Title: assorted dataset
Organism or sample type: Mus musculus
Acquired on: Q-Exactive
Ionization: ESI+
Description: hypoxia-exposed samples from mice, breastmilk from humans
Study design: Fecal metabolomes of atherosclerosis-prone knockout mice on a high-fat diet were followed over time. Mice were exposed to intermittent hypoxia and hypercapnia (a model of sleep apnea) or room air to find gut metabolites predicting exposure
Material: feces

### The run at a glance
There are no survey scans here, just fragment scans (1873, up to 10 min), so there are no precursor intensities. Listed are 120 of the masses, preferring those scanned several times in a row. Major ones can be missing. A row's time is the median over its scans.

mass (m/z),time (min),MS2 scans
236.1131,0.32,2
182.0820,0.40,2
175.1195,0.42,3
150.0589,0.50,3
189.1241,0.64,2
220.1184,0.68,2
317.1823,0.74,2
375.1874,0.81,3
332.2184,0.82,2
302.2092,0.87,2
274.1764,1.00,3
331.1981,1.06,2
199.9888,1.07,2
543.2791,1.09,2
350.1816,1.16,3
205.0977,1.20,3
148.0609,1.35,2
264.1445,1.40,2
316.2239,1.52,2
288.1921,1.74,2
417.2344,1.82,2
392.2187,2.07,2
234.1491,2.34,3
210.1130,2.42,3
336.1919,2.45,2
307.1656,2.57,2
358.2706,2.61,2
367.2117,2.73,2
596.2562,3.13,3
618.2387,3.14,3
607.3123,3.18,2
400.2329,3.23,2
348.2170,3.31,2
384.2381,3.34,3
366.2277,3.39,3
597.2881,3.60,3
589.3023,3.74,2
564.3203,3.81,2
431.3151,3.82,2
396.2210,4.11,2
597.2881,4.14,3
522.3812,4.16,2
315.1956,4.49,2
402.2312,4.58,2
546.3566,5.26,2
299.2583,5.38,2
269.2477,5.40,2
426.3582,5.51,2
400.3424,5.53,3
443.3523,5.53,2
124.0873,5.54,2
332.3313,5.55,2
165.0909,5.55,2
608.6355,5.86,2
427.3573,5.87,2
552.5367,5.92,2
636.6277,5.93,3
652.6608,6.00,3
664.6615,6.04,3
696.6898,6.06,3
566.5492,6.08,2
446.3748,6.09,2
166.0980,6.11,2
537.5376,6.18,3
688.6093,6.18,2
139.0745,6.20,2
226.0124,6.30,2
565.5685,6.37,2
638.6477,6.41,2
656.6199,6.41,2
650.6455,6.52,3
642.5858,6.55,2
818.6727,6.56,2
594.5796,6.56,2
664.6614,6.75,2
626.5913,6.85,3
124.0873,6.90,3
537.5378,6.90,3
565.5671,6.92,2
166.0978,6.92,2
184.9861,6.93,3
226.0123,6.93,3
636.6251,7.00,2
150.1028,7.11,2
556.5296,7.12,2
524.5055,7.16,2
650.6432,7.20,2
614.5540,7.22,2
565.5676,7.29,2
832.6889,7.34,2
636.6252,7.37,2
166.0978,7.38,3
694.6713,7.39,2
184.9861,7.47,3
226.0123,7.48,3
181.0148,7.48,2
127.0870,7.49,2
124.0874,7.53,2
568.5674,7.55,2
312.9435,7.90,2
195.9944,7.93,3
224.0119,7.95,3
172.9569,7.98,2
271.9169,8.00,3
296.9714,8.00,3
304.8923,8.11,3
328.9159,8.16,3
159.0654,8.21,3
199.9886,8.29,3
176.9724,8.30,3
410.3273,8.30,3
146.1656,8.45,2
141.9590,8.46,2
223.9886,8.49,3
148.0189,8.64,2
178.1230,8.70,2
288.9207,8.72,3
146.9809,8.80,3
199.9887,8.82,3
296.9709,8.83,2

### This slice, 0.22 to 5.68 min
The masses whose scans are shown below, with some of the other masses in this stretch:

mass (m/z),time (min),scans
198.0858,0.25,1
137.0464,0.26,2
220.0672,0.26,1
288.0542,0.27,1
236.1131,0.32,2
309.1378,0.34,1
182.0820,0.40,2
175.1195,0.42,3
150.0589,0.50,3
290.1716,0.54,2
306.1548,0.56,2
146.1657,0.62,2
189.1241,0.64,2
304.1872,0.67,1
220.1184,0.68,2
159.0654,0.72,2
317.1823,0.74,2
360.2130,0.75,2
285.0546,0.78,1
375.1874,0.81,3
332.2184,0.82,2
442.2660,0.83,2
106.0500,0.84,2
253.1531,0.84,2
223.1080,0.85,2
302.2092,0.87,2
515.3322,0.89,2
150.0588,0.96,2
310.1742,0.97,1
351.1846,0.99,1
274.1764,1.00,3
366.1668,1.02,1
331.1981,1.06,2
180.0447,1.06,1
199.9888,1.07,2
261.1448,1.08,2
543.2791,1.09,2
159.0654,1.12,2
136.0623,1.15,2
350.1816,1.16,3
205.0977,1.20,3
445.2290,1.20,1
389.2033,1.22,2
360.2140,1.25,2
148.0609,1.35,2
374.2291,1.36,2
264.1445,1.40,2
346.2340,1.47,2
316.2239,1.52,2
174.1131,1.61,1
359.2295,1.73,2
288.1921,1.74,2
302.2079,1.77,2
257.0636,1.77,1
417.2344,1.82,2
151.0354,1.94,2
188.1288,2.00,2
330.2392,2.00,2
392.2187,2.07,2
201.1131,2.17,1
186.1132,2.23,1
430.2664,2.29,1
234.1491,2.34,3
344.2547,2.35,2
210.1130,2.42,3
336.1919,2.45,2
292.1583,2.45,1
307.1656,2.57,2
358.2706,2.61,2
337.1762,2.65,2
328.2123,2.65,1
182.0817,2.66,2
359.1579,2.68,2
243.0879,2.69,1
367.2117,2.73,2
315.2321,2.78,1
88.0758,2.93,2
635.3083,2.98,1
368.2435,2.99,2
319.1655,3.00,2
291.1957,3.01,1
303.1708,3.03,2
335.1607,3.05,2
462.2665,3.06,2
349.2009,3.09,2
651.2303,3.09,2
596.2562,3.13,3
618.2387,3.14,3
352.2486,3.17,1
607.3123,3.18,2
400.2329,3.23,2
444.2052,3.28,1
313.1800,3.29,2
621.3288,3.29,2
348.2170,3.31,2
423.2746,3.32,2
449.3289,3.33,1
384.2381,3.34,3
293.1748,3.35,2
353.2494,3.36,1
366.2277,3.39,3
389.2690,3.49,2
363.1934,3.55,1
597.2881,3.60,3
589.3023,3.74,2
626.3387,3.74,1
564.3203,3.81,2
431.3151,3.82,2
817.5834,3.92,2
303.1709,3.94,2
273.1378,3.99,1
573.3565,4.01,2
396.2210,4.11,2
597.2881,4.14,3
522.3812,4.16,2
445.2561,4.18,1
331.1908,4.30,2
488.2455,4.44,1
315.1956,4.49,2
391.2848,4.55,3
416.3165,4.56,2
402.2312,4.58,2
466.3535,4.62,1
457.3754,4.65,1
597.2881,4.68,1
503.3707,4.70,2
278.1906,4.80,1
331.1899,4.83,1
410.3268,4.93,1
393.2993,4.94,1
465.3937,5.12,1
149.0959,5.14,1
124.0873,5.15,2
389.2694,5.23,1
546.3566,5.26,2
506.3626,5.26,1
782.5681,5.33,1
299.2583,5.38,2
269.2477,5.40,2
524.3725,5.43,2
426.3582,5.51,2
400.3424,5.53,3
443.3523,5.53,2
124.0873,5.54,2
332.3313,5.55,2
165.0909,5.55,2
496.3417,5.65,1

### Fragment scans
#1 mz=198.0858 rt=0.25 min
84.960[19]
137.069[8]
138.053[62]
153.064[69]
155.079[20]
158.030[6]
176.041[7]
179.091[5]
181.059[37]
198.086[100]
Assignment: [M+Na]+ of C6H13N3O3. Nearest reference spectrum Citrulline, NC(=O)NCCCC(N)C(=O)O; the fit is partial, so an isomer is as likely. Compound class: Organic acids and derivatives > Carboxylic acids and derivatives.
Fragment ions:
- 137.069: C5H10N2NaO+ (CH3NO2 lost)
- 138.053: C5H9NNaO2+ (CH4N2O lost)
- 153.064: C5H10N2NaO2+ (CH3NO lost)
- 155.079: C5H12N2NaO2+ (HNCO lost)
- 181.059: C6H10N2NaO3+ (NH3 lost)
- 198.086: C6H13N3NaO3+ precursor

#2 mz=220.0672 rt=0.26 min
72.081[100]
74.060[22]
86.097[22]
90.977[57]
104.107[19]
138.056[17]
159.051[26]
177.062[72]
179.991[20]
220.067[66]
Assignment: Comes out with scan 1, and the two masses fit one molecule, C6H13N3O3, as [M+Na]+ there and [M+2Na-H]+ here. From this scan alone: Losses from the precursor: HNCO to 177.062.

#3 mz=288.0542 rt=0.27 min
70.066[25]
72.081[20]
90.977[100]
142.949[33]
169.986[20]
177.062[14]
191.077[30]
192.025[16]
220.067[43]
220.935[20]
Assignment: Small ions: 72.081 C4H10N+, 70.066 C4H8N+. Often a marker: 70.066 (proline immonium); isomers are possible.

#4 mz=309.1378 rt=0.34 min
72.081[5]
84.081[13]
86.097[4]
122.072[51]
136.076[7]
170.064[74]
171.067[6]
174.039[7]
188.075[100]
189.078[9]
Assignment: [M]+ of C14H21N4O2S; best candidate, uncertain: Cc1ncc(C[n+]2c(CCO)sc(CCO)c2C)c(N)n1. Confidence 0.54. Class: Diazines.
Candidates for C14H21N4O2S [M]+, with the chance of each:
- Cc1ncc(C[n+]2c(CCO)sc(CCO)c2C)c(N)n1, p=0.54
- Cc1ncc(C[n+]2c(C(C)O)sc(CCO)c2C)c(N)n1, p=0.03
- something else, p=0.43
Fragment ions:
- 72.081: C4H10N+
- 84.081: C5H10N+
- 86.097: C5H12N+
- 122.072: C6H8N3+
- 136.076: C8H10NO+
- 170.064: C8H12NOS+
- 188.075: C8H14NO2S+

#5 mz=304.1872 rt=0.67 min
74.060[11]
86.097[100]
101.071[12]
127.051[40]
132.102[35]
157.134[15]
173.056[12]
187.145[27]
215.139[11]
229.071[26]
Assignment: Ion C13H26N3O5+, likely [M+H]+ of C13H25N3O5; structure open. Confidence 0.93. Class: Polypeptides.
Candidates for C13H25N3O5 [M+H]+, with the chance of each:
- Ile-Ala-Thr, CCC(C)C(N)C(=O)NC(C)C(=O)NC(C(=O)O)C(C)O, p=0.23
- Ile-Thr-Ala, CCC(C)C(N)C(=O)NC(C(=O)NC(C)C(=O)O)C(C)O, p=0.04
- something else, p=0.73
Fragment ions:
- 74.060: C3H8NO+
- 86.097: C5H12N+
- 101.071: C4H9N2O+
- 127.051: C5H7N2O2+
- 132.102: C6H14NO2+
- 157.134: C8H17N2O+
- 173.056: C6H9N2O4+
- 187.145: C9H19N2O2+
- 215.139: C10H19N2O3+ (C3H7NO2 lost)

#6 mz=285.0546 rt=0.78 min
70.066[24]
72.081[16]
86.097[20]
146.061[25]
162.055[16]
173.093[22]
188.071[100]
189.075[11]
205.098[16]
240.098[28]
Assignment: [M+H]+ of C11H12N2O5S, probably 3-(1H-indol-3-yl)-2-(sulfoamino)propanoic acid, O=C(O)C(Cc1c[nH]c2ccccc12)NS(=O)(=O)O. Confidence 0.71.
Candidates for C11H12N2O5S [M+H]+, with the chance of each:
- 3-(1H-indol-3-yl)-2-(sulfoamino)propanoic acid, O=C(O)C(Cc1c[nH]c2ccccc12)NS(=O)(=O)O, p=0.71
- something else, p=0.29
Fragment ions:
- 70.066: C4H8N+
- 146.061: C9H8NO+
- 162.055: C9H8NO2+
- 188.071: C11H10NO2+ (H3NO3S lost)
- 205.098: C11H13N2O2+ (SO3 lost)

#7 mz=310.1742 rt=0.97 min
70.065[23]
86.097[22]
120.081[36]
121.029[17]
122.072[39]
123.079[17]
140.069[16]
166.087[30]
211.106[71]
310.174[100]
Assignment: Ion formula probably C13H25N3NaO4+. Confidence 0.69.
Fragment ions:
- 70.065: C4H8N+
- 86.097: C5H12N+
- 120.081: C8H10N+
- 121.029: C7H5O2+
- 122.072: C6H8N3+
- 123.079: C6H9N3+•
- 140.069: C5H11NNaO2+
- 166.087: C9H12NO2+
- 211.106: C8H16N2NaO3+ (C5H9NO lost)
- 310.174: C13H25N3NaO4+ precursor

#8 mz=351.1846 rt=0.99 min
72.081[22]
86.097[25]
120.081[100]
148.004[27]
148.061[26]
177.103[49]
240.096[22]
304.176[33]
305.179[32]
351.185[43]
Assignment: Losses from the precursor: CH2O2 to 305.179. Small ions: 148.061 C5H10NO4+, 120.081 C8H10N+, 86.097 C5H12N+, 72.081 C4H10N+. Often a marker: 120.081 (phenylalanine immonium), 86.097 (leucine or isoleucine immonium); isomers are possible.

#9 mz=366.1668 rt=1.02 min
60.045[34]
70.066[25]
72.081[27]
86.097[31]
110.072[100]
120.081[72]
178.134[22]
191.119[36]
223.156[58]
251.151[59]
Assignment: [M+H]+ of C17H23N3O6; a weak lead is Ala-Phe-Glu, CC(N)C(=O)NC(Cc1ccccc1)C(=O)NC(CCC(=O)O)C(=O)O or something close to it. Confidence 0.52.
Candidates for C17H23N3O6 [M+H]+, with the chance of each:
- Ala-Phe-Glu, CC(N)C(=O)NC(Cc1ccccc1)C(=O)NC(CCC(=O)O)C(=O)O, p=0.14
- something else, p=0.86
Fragment ions:
- 60.045: C2H6NO+
- 70.066: C4H8N+
- 72.081: C4H10N+
- 86.097: C5H12N+
- 110.072: C5H8N3+
- 120.081: C8H10N+
- 178.134: C10H16N3+
- 191.119: C11H15N2O+

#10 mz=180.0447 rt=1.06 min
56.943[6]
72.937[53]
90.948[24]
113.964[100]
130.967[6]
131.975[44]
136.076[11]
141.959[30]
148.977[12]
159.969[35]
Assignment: Likely inorganic or metal-containing ion. Confidence 0.80.

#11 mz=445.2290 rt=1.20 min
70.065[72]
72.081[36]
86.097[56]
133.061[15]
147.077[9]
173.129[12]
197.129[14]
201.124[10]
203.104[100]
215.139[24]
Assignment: Ion C19H33N4O8+, likely [M+H]+ of C19H32N4O8; structure open. Confidence 0.78.
Fragment ions:
- 70.065: C4H8N+
- 72.081: C4H10N+
- 86.097: C5H12N+
- 133.061: C4H9N2O3+
- 147.077: C5H11N2O3+
- 173.129: C8H17N2O2+
- 197.129: C10H17N2O2+
- 201.124: C9H17N2O3+
- 203.104: C8H15N2O4+
- 215.139: C10H19N2O3+

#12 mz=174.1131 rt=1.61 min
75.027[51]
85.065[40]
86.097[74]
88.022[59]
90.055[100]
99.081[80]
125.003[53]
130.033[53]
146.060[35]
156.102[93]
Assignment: Ion C8H16NO3+, likely [M+H]+ of C8H15NO3; structure open. Confidence 0.80.
Fragment ions:
- 85.065: C5H9O+ (C3H7NO2 lost)
- 86.097: C5H12N+ (C3H4O3 lost)
- 90.055: C3H8NO2+ (C5H8O lost)
- 99.081: C6H11O+ (C2H5NO2 lost)
- 156.102: C8H14NO2+ (H2O lost)

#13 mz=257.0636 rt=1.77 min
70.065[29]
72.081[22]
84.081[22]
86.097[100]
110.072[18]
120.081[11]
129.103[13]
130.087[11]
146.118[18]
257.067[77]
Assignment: Small ions: 110.072 C5H8N3+, 70.065 C4H8N+. Often a marker: 110.072 (histidine immonium), 70.065 (proline immonium); isomers are possible.

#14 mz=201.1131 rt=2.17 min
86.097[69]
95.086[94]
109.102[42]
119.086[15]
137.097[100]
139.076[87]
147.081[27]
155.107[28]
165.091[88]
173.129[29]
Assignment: Losses from the precursor: 2 H2O to 165.091, CH2O2 to 155.107, 3 H2O to 147.081, CH2O2 + H2O to 137.097. Small ions: 155.107 C9H15O2+, 139.076 C8H11O2+, 137.097 C9H13O+, 109.102 C8H13+, 95.086 C7H11+.

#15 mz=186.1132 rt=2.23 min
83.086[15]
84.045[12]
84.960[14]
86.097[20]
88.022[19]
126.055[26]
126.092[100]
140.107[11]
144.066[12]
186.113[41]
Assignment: Ion C9H16NO3+, likely [M+H]+ of C9H15NO3; structure open. Confidence 0.88.
Fragment ions:
- 83.086: C6H11+
- 84.045: C4H6NO+
- 86.097: C5H12N+
- 126.055: C6H8NO2+ (C3H8O lost)
- 126.092: C7H12NO+ (C2H4O2 lost)
- 140.107: C8H14NO+ (CH2O2 lost)
- 144.066: C6H10NO3+ (C3H6 lost)
- 186.113: C9H16NO3+ precursor

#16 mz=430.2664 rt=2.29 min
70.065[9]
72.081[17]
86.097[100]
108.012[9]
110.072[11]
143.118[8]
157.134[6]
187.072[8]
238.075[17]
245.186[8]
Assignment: Ion C19H36N5O6+, likely [M+H]+ of C19H35N5O6; structure open. Confidence 0.74.
Fragment ions:
- 70.065: C4H8N+
- 72.081: C4H10N+
- 86.097: C5H12N+
- 110.072: C5H8N3+
- 143.118: C7H15N2O+
- 157.134: C8H17N2O+
- 187.072: C7H11N2O4+
- 245.186: C12H25N2O3+

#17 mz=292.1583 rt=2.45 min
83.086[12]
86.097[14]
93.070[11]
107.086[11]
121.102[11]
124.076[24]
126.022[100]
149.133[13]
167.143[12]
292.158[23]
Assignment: A weak lead: FA 11:1 amide of taurine, C13H25NO4S, [M+H]+. Confidence 0.76.
Fragment ions:
- 83.086: C6H11+
- 86.097: C5H12N+
- 93.070: C7H9+
- 107.086: C8H11+
- 121.102: C9H13+
- 124.076: C7H10NO+
- 126.022: C2H8NO3S+
- 149.133: C11H17+
- 167.143: C11H19O+
- 292.158: C13H26NO4S+ precursor

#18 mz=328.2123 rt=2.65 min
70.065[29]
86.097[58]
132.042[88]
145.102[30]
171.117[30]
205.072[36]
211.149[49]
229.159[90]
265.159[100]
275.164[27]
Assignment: Small ions: 86.097 C5H12N+, 70.065 C4H8N+. Often a marker: 86.097 (leucine or isoleucine immonium), 70.065 (proline immonium); isomers are possible.

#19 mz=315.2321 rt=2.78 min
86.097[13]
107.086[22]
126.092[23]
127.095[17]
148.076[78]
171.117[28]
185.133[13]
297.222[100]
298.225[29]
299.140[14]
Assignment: Losses from the precursor: H2O to 297.222. Small ions: 171.117 C13H15+, 107.086 C8H11+, 86.097 C5H12N+.

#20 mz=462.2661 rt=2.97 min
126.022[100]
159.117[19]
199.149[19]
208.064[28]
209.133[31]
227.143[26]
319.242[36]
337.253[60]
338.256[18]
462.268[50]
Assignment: Ion formula probably C26H40NO4S+. Possibly formed in the source. Confidence 0.64.
Fragment ions:
- 126.022: C2H8NO3S+
- 159.117: C12H15+
- 199.149: C15H19+
- 208.064: C7H14NO4S+
- 209.133: C16H17+
- 227.143: C16H19O+
- 319.242: C24H31+
- 337.253: C24H33O+
- 462.268: C26H40NO4S+ precursor

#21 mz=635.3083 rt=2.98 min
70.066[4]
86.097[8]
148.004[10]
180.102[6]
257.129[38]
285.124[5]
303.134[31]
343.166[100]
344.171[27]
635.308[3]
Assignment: Ion formula probably C34H43N4O8+. The call may need more than this one scan. Confidence 0.52.
Fragment ions:
- 86.097: C5H12N+
- 180.102: C10H14NO2+
- 257.129: C15H17N2O2+
- 285.124: C16H17N2O3+
- 303.134: C16H19N2O4+
- 343.166: C19H23N2O4+
- 635.308: C34H43N4O8+ precursor

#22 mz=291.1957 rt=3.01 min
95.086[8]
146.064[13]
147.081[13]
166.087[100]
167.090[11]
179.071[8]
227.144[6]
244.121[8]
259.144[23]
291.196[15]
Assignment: Ion formula probably C18H27O3+. Some main peaks are unassigned, so the spectrum may be mixed.

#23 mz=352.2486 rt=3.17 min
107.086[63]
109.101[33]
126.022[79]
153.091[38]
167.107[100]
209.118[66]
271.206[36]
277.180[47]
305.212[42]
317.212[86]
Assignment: Composition C20H34NO4+; not identified further. A better scan would help confirm this. Confidence 0.97.
Fragment ions:
- 107.086: C8H11+
- 109.101: C8H13+
- 153.091: C9H13O2+
- 167.107: C10H15O2+
- 209.118: C12H17O3+
- 271.206: C19H27O+
- 277.180: C17H25O3+ (C3H9NO lost)
- 305.212: C19H29O3+ (CH5NO lost)
- 317.212: C20H29O3+ (H2O + NH3 lost)

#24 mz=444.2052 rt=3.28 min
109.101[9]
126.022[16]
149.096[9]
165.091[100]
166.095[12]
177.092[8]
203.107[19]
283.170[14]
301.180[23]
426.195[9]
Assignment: Ion formula probably C21H34NO7S+. Another ion of the same compound would help confirm this. Confidence 0.83.
Fragment ions:
- 109.101: C8H13+
- 126.022: C2H8NO3S+
- 149.096: C10H13O+
- 165.091: C10H13O2+
- 177.092: C11H13O2+
- 203.107: C13H15O2+
- 283.170: C19H23O2+
- 301.180: C19H25O3+
- 426.195: C21H32NO6S+ (H2O lost)

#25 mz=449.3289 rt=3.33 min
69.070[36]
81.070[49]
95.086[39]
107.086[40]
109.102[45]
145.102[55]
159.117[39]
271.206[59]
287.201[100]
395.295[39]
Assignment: Composition C27H45O5+; not identified further. Confidence 0.92. Class: Steroids and steroid derivatives. A better scan would help confirm this.
Fragment ions:
- 69.070: C5H9+
- 81.070: C6H9+
- 95.086: C7H11+
- 107.086: C8H11+
- 109.102: C8H13+
- 145.102: C11H13+
- 159.117: C12H15+
- 271.206: C19H27O+
- 287.201: C19H27O2+
- 395.295: C27H39O2+ (3 H2O lost)

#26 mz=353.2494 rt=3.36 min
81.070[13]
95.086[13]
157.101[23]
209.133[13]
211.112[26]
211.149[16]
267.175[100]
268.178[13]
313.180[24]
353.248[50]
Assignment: Ion formula probably C24H33O2+. Possibly formed in the source. Confidence 0.79.
Fragment ions:
- 81.070: C6H9+
- 95.086: C7H11+
- 157.101: C12H13+
- 209.133: C16H17+
- 211.112: C15H15O+
- 211.149: C16H19+
- 267.175: C19H23O+ (C5H10O lost)
- 353.248: C24H33O2+ precursor

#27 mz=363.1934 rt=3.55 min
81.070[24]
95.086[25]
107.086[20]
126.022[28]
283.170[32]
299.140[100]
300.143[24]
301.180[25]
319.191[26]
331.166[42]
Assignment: Probably not a sample metabolite as such: calcium adduct ion, CaC16H32N2O3Na+. Confidence 0.52.

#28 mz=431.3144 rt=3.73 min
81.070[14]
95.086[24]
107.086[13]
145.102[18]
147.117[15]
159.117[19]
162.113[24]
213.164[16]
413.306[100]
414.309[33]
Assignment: Ion C27H43O4+, likely [M+H-2H2O]+ of C27H46O6; structure open. Confidence 0.72. Class: Steroids and steroid derivatives.
Candidates, with the chance of each:
- CC(CCCC(C)(O)C(=O)O)C1CCC2C3C(O)CC4CC(O)CCC4(C)C3CC(O)C12C as [M+H-2H2O]+, p=0.12
- CC(=CCCC(C)C1CCC2C3C(O)CC4CC(O)CCC4(C)C3CC(O)C12C)C(=O)O as [M+H-H2O]+, p=0.04
- CC(CCC(O)C(C)C(=O)O)C1CCC2C3C(O)CC4CC(O)CCC4(C)C3CC(O)C12C as [M+H-2H2O]+, p=0.03
- something else, p=0.81
Fragment ions:
- 81.070: C6H9+
- 95.086: C7H11+
- 107.086: C8H11+
- 145.102: C11H13+
- 147.117: C11H15+
- 159.117: C12H15+
- 213.164: C16H21+
- 413.306: C27H41O3+ (H2O lost)

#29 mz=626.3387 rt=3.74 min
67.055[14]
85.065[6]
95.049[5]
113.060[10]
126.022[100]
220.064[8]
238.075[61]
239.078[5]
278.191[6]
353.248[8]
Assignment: Small ions: 113.060 C6H9O2+, 95.049 C6H7O+, 85.065 C5H9O+, 67.055 C5H7+.

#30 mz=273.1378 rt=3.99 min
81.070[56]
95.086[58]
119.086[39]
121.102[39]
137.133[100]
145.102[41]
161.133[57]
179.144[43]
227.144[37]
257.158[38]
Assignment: Small ions: 161.133 C12H17+, 145.102 C11H13+, 137.133 C10H17+, 121.102 C9H13+, 119.086 C9H11+, 95.086 C7H11+, 81.070 C6H9+.

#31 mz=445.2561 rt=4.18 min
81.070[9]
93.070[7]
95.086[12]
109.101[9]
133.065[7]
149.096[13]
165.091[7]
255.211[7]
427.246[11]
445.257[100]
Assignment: Ion formula probably C24H38NaO6+. Confidence 0.78.
Fragment ions:
- 81.070: C6H9+
- 93.070: C7H9+
- 95.086: C7H11+
- 109.101: C8H13+
- 133.065: C9H9O+
- 149.096: C10H13O+
- 165.091: C10H13O2+
- 255.211: C19H27+
- 427.246: C24H36NaO5+ (H2O lost)
- 445.257: C24H38NaO6+ precursor

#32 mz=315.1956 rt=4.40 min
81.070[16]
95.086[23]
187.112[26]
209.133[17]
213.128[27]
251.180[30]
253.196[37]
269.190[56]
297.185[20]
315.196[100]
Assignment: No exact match. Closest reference: 7-hydroxy-1,4a-dimethyl-9-oxo-7-propan-2-yl-2,3,4,4b,5,6,10,10a-octahydrophenanthrene-1-carboxylic acid, CC(C)C1(O)C=C2C(=O)CC3C(C)(C(=O)O)CCCC3(C)C2CC1 ([M+H-H2O]+ 317.2111), shifted by -2.0157 (-H2). Ion formula C20H27O3+. The scaffold is a hypothesis.
Fragment ions:
- 81.070: C6H9+
- 95.086: C7H11+
- 187.112: C13H15O+
- 209.133: C16H17+
- 213.128: C15H17O+
- 251.180: C19H23+ (CH2O2 + H2O lost)
- 253.196: C19H25+ (CH2O3 lost)
- 269.190: C19H25O+ (CH2O2 lost)
- 297.185: C20H25O2+ (H2O lost)
- 315.196: C20H27O3+ precursor

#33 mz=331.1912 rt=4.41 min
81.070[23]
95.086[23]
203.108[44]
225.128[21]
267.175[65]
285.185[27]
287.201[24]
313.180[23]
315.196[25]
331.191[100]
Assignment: Composition C20H27O4+; not identified further. Confidence 0.99. Class: Prenol lipids.
Fragment ions:
- 81.070: C6H9+
- 95.086: C7H11+
- 203.108: C13H15O2+
- 225.128: C16H17O+
- 267.175: C19H23O+ (CH2O2 + H2O lost)
- 285.185: C19H25O2+ (CH2O2 lost)
- 287.201: C19H27O2+ (CO2 lost)
- 313.180: C20H25O3+ (H2O lost)
- 331.191: C20H27O4+ precursor

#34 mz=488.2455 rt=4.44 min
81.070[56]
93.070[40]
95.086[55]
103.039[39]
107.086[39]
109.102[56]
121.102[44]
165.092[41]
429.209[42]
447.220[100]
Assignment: Small ions: 165.092 C10H13O2+, 121.102 C9H13+, 109.102 C8H13+, 107.086 C8H11+, 103.039 C4H7O3+, 95.086 C7H11+, 93.070 C7H9+, 81.070 C6H9+. Tentative formulas, best first: C27H38NO5S+ 0.20.

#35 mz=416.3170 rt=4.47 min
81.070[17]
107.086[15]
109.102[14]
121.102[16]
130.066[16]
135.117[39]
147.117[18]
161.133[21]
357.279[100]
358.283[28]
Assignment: Composition C26H42NO3+; not identified further. Confidence 0.92. Class: Steroids and steroid derivatives.
Fragment ions:
- 81.070: C6H9+
- 107.086: C8H11+
- 109.102: C8H13+
- 121.102: C9H13+
- 130.066: C9H8N+
- 135.117: C10H15+
- 147.117: C11H15+
- 161.133: C12H17+
- 357.279: C24H37O2+ (C2H5NO lost)

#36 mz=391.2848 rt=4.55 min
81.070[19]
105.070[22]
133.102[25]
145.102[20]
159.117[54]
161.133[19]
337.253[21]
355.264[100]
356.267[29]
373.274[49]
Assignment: Composition C24H39O4+; not identified further. Confidence 1.00. Class: Steroids and steroid derivatives.
Fragment ions:
- 81.070: C6H9+
- 105.070: C8H9+
- 133.102: C10H13+
- 145.102: C11H13+
- 159.117: C12H15+
- 161.133: C12H17+
- 337.253: C24H33O+ (3 H2O lost)
- 355.264: C24H35O2+ (2 H2O lost)
- 373.274: C24H37O3+ (H2O lost)

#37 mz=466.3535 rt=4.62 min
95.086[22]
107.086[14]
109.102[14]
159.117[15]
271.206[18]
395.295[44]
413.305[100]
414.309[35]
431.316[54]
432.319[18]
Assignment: Ion C27H48NO5+, likely [M+NH4]+ of C27H44O5; structure open. Confidence 0.98. Class: Steroids and steroid derivatives.
Candidates for C27H44O5 [M+NH4]+, with the chance of each:
- CC(=CCCC(C)C1CCC2C3C(O)CC4CC(O)CCC4(C)C3CC(O)C12C)C(=O)O, p=0.13
- CC(CCC(O)C(C)C(=O)O)C1CCC2C3C(O)C=C4CC(O)CCC4(C)C3CCC12C, p=0.07
- something else, p=0.80
Fragment ions:
- 95.086: C7H11+
- 107.086: C8H11+
- 109.102: C8H13+
- 159.117: C12H15+
- 395.295: C27H39O2+
- 413.305: C27H41O3+ (2 H2O + NH3 lost)
- 431.316: C27H43O4+ (H2O + NH3 lost)

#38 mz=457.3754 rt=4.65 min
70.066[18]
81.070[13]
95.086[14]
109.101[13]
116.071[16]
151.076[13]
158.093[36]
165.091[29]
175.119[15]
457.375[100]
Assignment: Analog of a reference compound (CCCCCCCCCCCCCCCCCC(=O)NC(CCCNC(=N)N)C(=O)O); mass difference +15.9949, +O. Formula C24H48N4O4, [M+H]+. The link is tentative.
Fragment ions:
- 70.066: C4H8N+
- 81.070: C6H9+
- 95.086: C7H11+
- 109.101: C8H13+
- 116.071: C5H10NO2+
- 151.076: C9H11O2+
- 158.093: C6H12N3O2+
- 165.091: C10H13O2+
- 175.119: C6H15N4O2+
- 457.375: C24H49N4O4+ precursor

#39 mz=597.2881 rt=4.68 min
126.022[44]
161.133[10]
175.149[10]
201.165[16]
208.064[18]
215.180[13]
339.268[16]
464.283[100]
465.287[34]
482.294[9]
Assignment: Taurochenodeoxycholic acid 3-sulfate, CC(CCC(=O)NCCS(=O)(=O)O)C1CCC2C3C(O)CC4CC(OS(=O)(=O)O)CCC4(C)C3CCC12C or a close isomer (C26H45NO9S2, [M+NH4]+). Confidence 0.91. Class: Steroids and steroid derivatives.
Candidates for C26H45NO9S2 [M+NH4]+, with the chance of each:
- Taurochenodeoxycholic acid 3-sulfate, CC(CCC(=O)NCCS(=O)(=O)O)C1CCC2C3C(O)CC4CC(OS(=O)(=O)O)CCC4(C)C3CCC12C, p=0.38
- Taurochenodeoxycholic acid 7-sulfate, CC(CCC(=O)NCCS(=O)(=O)O)C1CCC2C3C(OS(=O)(=O)O)CC4CC(O)CCC4(C)C3CCC12C, p=0.12
- taurodeoxycholic acid 3-sulfate, CC(CCC(=O)NCCS(=O)(=O)O)C1CCC2C3CCC4CC(OS(=O)(=O)O)CCC4(C)C3CC(O)C12C, p=0.09
- something else, p=0.41
Fragment ions:
- 126.022: C2H8NO3S+
- 161.133: C12H17+
- 175.149: C13H19+
- 201.165: C15H21+
- 208.064: C7H14NO4S+
- 215.180: C16H23+
- 339.268: C24H35O+

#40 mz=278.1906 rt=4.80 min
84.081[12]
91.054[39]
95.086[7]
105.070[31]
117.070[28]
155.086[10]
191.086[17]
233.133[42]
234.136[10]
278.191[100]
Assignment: Tentative: Amitriptyline (C20H23N, [M+H]+), CN(C)CCC=C1c2ccccc2CCc2ccccc21, or a close isomer. Class: Dibenzocycloheptenes.
Fragment ions:
- 84.081: C5H10N+
- 91.054: C7H7+
- 105.070: C8H9+
- 117.070: C9H9+
- 155.086: C12H11+
- 191.086: C15H11+ (C5H13N lost)
- 233.133: C18H17+ (C2H7N lost)
- 278.191: C20H24N+ precursor

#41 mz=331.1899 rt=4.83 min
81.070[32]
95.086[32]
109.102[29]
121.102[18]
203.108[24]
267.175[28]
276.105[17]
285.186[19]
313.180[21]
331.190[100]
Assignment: Composition C20H27O4+; not identified further. Confidence 0.99.
Fragment ions:
- 81.070: C6H9+
- 95.086: C7H11+
- 109.102: C8H13+
- 121.102: C9H13+
- 203.108: C13H15O2+
- 267.175: C19H23O+ (CH2O2 + H2O lost)
- 285.186: C19H25O2+ (CH2O2 lost)
- 313.180: C20H25O3+ (H2O lost)
- 331.190: C20H27O4+ precursor

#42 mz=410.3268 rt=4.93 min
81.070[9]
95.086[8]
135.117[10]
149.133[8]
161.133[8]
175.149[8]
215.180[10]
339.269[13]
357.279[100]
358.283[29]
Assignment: [M+NH4]+ of Deoxycholic acid (C24H40O4); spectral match. C1(O)CC2C(CCC3CC(O)CCC32C)C2CCC(C(C)CCC(=O)O)C12C Could also be ChenoDeoxyCholic acid (CC(CCC(=O)O)C1CCC2C3C(O)CC4CC(O)CCC4(C)C3CCC12C). Class: Lipids and lipid-like molecules / Steroids and steroid derivatives.
Fragment ions:
- 81.070: C6H9+
- 95.086: C7H11+
- 135.117: C10H15+
- 149.133: C11H17+
- 161.133: C12H17+
- 175.149: C13H19+
- 215.180: C16H23+
- 339.269: C24H35O+
- 357.279: C24H37O2+ (2 H2O + NH3 lost)

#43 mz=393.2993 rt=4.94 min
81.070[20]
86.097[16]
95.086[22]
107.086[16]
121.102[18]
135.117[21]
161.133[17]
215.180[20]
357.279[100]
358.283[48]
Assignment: Elutes with scan 42, and together they fit one molecule, C24H40O4, as [M+NH4]+ there and [M+H]+ here. From this scan alone: Losses from the precursor: 2 H2O to 357.279. Small ions: 161.133 C12H17+, 135.117 C10H15+, 121.102 C9H13+, 107.086 C8H11+, 95.086 C7H11+, 86.097 C5H12N+, 81.070 C6H9+.

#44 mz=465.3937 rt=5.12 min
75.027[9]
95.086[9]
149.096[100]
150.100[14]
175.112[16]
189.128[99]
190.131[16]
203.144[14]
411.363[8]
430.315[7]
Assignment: Ion C29H53O4+, likely [M+H]+ of C29H52O4; structure open. Confidence 0.75.
Fragment ions:
- 95.086: C7H11+
- 149.096: C10H13O+
- 175.112: C12H15O+
- 189.128: C13H17O+
- 203.144: C14H19O+
- 411.363: C29H47O+ (3 H2O lost)

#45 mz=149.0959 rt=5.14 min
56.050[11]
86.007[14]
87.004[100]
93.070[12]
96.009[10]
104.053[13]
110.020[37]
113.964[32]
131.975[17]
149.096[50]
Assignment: Composition C10H13O+; not identified further. Possibly formed in the source. Some main peaks are unassigned, so the spectrum may be mixed.

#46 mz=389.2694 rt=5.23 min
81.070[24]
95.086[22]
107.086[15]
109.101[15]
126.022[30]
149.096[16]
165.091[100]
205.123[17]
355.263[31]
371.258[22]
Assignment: Ion formula probably C24H37O4+. Confidence 0.90.
Fragment ions:
- 81.070: C6H9+
- 95.086: C7H11+
- 107.086: C8H11+
- 109.101: C8H13+
- 149.096: C10H13O+
- 165.091: C10H13O2+
- 205.123: C13H17O2+
- 371.258: C24H35O3+ (H2O lost)

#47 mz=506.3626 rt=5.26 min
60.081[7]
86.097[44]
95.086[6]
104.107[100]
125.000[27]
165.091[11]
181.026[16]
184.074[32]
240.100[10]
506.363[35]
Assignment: Ion C26H53NO6P+, likely [M+H]+ of C26H52NO6P; structure open. Confidence 0.91. Class: Glycerophospholipids.
Fragment ions:
- 60.081: C3H10N+
- 86.097: C5H12N+
- 95.086: C7H11+
- 104.107: C5H14NO+
- 125.000: C2H6O4P+
- 165.091: C10H13O2+
- 181.026: C5H10O5P+
- 184.074: C5H15NO4P+
- 240.100: C8H19NO5P+
- 506.363: C26H53NO6P+ precursor

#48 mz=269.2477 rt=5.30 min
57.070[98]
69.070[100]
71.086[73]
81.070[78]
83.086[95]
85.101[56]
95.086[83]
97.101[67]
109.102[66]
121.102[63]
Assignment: Composition C17H33O2+; not identified further. Confidence 1.00. Class: Fatty Acyls.
Candidates for C17H34O3 [M+H-H2O]+, with the chance of each:
- methyl 7-hydroxyhexadecanoate, CCCCCCCCCC(O)CCCCCC(=O)OC, p=0.07
- methyl 10-hydroxyhexadecanoate, CCCCCCC(O)CCCCCCCCC(=O)OC, p=0.07
- methyl 8-hydroxyhexadecanoate, CCCCCCCCC(O)CCCCCCC(=O)OC, p=0.06
- methyl 6-hydroxyhexadecanoate, CCCCCCCCCCC(O)CCCCC(=O)OC, p=0.05
- methyl 9-hydroxyhexadecanoate, CCCCCCCC(O)CCCCCCCC(=O)OC, p=0.03
- something else, p=0.72
Fragment ions:
- 57.070: C4H9+
- 69.070: C5H9+
- 71.086: C5H11+
- 81.070: C6H9+
- 83.086: C6H11+
- 85.101: C6H13+
- 95.086: C7H11+
- 97.101: C7H13+
- 109.102: C8H13+
- 121.102: C9H13+

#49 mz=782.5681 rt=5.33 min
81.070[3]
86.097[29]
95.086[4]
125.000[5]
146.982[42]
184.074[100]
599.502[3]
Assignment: Composition C42H82NNaO8P+; not identified further. Confidence 0.95. Class: Glycerophospholipids.
Fragment ions:
- 86.097: C5H12N+
- 146.982: C2H5NaO4P+

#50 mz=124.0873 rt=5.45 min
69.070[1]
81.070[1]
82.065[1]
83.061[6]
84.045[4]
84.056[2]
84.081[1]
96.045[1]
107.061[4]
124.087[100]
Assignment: Composition C6H10N3+; not identified further. Confidence 1.00. Class: Diazines.
Fragment ions:
- 69.070: C5H9+ (CHN3 lost)
- 82.065: C5H8N+ (CH2N2 lost)
- 83.061: C4H7N2+ (C2H3N lost)
- 84.056: C3H6N3+ (C3H4 lost)
- 84.081: C5H10N+ (CN2 lost)
- 107.061: C6H7N2+ (NH3 lost)
- 124.087: C6H10N3+ precursor

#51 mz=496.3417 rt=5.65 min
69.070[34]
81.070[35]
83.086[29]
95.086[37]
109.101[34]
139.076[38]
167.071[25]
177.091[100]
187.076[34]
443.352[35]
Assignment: Ion formula probably C24H51NO7P+. A better scan would help confirm this. Confidence 0.83.
Fragment ions:
- 69.070: C5H9+
- 81.070: C6H9+
- 83.086: C6H11+
- 95.086: C7H11+
- 109.101: C8H13+
- 139.076: C8H11O2+
- 167.071: C9H11O3+
- 177.091: C11H13O2+
- 187.076: C12H11O2+

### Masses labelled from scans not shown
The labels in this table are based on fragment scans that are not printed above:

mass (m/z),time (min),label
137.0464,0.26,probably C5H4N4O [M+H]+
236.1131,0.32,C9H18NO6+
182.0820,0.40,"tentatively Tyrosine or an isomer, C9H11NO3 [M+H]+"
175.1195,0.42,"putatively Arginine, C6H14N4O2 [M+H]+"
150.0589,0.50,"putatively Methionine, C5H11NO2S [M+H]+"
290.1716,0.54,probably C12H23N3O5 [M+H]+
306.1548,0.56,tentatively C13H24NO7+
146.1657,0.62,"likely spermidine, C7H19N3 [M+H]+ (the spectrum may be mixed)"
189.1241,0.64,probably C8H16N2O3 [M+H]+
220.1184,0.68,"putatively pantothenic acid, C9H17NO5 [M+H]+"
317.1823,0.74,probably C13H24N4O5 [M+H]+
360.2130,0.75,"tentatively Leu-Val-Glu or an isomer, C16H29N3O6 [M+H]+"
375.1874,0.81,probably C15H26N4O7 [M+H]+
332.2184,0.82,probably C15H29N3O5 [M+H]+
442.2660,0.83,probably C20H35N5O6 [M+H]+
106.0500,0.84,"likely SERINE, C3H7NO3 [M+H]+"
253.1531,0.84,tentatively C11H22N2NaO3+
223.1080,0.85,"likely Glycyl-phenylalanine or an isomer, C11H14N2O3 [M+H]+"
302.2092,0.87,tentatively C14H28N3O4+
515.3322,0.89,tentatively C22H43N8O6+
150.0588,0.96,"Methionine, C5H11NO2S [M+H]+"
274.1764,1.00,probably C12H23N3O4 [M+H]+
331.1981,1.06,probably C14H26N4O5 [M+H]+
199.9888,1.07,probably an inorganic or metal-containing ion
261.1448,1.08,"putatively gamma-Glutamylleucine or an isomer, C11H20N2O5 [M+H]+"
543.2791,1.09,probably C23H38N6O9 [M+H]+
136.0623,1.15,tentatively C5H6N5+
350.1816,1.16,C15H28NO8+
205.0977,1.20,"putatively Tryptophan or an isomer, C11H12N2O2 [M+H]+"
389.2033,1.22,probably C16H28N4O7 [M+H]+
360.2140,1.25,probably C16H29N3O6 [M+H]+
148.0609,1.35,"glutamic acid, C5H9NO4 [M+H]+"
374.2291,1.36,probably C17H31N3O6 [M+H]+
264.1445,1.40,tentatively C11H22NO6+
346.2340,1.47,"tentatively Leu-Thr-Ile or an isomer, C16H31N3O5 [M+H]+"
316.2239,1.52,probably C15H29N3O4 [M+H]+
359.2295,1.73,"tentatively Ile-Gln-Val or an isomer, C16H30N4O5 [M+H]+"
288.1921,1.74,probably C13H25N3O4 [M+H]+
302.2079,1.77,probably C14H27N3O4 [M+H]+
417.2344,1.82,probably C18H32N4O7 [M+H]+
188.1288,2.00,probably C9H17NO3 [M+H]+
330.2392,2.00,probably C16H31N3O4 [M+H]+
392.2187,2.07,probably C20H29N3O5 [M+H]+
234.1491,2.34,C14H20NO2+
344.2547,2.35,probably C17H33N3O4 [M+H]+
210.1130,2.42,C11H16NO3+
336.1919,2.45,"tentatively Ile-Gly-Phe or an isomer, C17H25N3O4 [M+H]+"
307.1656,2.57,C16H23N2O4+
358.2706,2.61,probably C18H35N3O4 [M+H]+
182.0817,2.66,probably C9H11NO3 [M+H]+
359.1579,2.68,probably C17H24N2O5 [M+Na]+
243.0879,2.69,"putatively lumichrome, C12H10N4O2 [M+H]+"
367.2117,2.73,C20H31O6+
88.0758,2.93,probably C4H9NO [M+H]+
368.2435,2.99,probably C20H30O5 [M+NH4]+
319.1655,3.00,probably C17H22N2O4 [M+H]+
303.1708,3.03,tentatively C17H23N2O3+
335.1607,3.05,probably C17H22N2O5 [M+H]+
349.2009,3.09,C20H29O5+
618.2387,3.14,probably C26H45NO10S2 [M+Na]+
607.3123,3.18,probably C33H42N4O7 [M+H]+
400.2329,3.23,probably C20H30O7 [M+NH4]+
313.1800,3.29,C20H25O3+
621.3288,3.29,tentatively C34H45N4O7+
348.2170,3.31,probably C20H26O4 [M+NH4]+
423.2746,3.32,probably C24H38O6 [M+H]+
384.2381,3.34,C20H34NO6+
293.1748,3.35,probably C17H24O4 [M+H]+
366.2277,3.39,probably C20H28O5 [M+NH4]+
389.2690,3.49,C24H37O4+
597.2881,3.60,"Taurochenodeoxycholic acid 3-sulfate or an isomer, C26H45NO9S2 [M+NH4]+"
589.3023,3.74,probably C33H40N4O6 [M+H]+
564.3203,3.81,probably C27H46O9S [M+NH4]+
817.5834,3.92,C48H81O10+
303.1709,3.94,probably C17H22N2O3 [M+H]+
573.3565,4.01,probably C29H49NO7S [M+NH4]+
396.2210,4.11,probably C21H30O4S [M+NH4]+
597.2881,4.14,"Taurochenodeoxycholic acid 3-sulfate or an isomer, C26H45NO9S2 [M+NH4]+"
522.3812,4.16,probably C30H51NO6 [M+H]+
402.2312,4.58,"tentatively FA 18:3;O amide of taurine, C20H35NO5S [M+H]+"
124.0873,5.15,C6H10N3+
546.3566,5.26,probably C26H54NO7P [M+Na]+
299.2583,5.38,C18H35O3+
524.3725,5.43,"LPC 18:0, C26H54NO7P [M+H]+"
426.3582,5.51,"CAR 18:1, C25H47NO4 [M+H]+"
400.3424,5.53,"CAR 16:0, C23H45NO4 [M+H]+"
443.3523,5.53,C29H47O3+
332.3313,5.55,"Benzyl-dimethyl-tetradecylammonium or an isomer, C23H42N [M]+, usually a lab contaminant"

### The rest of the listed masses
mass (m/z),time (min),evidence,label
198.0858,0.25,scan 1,"tentatively Citrulline or an isomer, C6H13N3O3 [M+Na]+"
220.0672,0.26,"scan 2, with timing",probably [M+2Na-H]+ of the molecule that gives 198.0858 (tentatively Citrulline or an isomer)
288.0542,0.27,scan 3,unlabelled
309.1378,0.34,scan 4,"tentatively Cc1ncc(C[n+]2c(CCO)sc(CCO)c2C)c(N)n1, C14H21N4O2S [M]+"
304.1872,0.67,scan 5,probably C13H25N3O5 [M+H]+
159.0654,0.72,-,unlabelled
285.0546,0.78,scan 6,"likely 3-(1H-indol-3-yl)-2-(sulfoamino)propanoic acid, C11H12N2O5S [M+H]+"
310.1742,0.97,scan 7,tentatively C13H25N3NaO4+
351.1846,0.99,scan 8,unlabelled
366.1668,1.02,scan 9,"tentatively Ala-Phe-Glu or an isomer, C17H23N3O6 [M+H]+"
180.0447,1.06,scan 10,probably an inorganic or metal-containing ion
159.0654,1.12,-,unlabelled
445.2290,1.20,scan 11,probably C19H32N4O8 [M+H]+
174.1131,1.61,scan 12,probably C8H15NO3 [M+H]+
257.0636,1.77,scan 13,unlabelled
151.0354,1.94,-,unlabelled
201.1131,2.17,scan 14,unlabelled
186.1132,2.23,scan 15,probably C9H15NO3 [M+H]+
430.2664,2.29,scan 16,probably C19H35N5O6 [M+H]+
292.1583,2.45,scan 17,"tentatively FA 11:1 amide of taurine, C13H25NO4S [M+H]+"
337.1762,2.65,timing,probably [M+H]+ of the molecule that gives 359.1579 (C17H24N2O5)
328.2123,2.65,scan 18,unlabelled
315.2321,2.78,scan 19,unlabelled
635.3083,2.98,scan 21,tentatively C34H43N4O8+
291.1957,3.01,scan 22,tentatively C18H27O3+ (the spectrum may be mixed)
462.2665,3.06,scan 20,tentatively C26H40NO4S+
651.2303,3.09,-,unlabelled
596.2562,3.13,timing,probably [M+H]+ of the molecule that gives 618.2387 (C26H45NO10S2)
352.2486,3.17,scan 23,probably C20H34NO4+
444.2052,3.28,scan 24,tentatively C21H34NO7S+
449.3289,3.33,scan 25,probably C27H45O5+
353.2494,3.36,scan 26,tentatively C24H33O2+
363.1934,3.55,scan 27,probably a calcium adduct ion
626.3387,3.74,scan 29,unlabelled
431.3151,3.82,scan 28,probably C27H46O6 [M+H-2H2O]+
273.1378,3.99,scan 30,unlabelled
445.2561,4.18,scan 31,tentatively C24H38NaO6+
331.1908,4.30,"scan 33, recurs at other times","C20H27O4+ (perhaps background, or a peak's tail)"
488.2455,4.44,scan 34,unlabelled
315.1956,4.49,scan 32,C20H27O3+
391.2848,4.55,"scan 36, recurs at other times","C24H39O4+ (perhaps background, or a peak's tail)"
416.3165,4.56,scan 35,C26H42NO3+
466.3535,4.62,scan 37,probably C27H44O5 [M+NH4]+
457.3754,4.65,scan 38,probably C24H48N4O4 [M+H]+
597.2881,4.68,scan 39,"Taurochenodeoxycholic acid 3-sulfate or an isomer, C26H45NO9S2 [M+NH4]+"
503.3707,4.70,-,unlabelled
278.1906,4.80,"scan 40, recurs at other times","tentatively Amitriptyline or an isomer, C20H23N [M+H]+ (perhaps background, or a peak's tail)"
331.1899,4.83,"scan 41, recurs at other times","C20H27O4+ (perhaps background, or a peak's tail)"
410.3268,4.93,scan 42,"putatively Deoxycholic acid or an isomer, C24H40O4 [M+NH4]+"
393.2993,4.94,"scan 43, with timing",probably [M+H]+ of the molecule that gives 410.3268 (putatively Deoxycholic acid or an isomer)
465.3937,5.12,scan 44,probably C29H52O4 [M+H]+
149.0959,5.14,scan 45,probably C10H13O+ (the spectrum may be mixed)
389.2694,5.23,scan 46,tentatively C24H37O4+
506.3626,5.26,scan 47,probably C26H52NO6P [M+H]+
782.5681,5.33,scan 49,C42H82NNaO8P+
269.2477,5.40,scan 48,C17H33O2+
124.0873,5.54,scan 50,C6H10N3+
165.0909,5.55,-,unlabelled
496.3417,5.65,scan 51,tentatively C24H51NO7P+

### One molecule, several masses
- At 0.25 min, 2 masses probably come from one molecule, tentatively Citrulline or an isomer (C6H13N3O3): 198.0858 [M+Na]+ and 220.0672 [M+2Na-H]+.
- At 2.68 min, 2 masses probably come from one molecule, C17H24N2O5: 359.1579 [M+Na]+ and 337.1762 [M+H]+.
- At 3.14 min, 2 masses probably come from one molecule, C26H45NO10S2: 618.2387 [M+Na]+ and 596.2562 [M+H]+.
- At 4.93 min, 2 masses probably come from one molecule, putatively Deoxycholic acid or an isomer (C24H40O4): 410.3268 [M+NH4]+ and 393.2993 [M+H]+.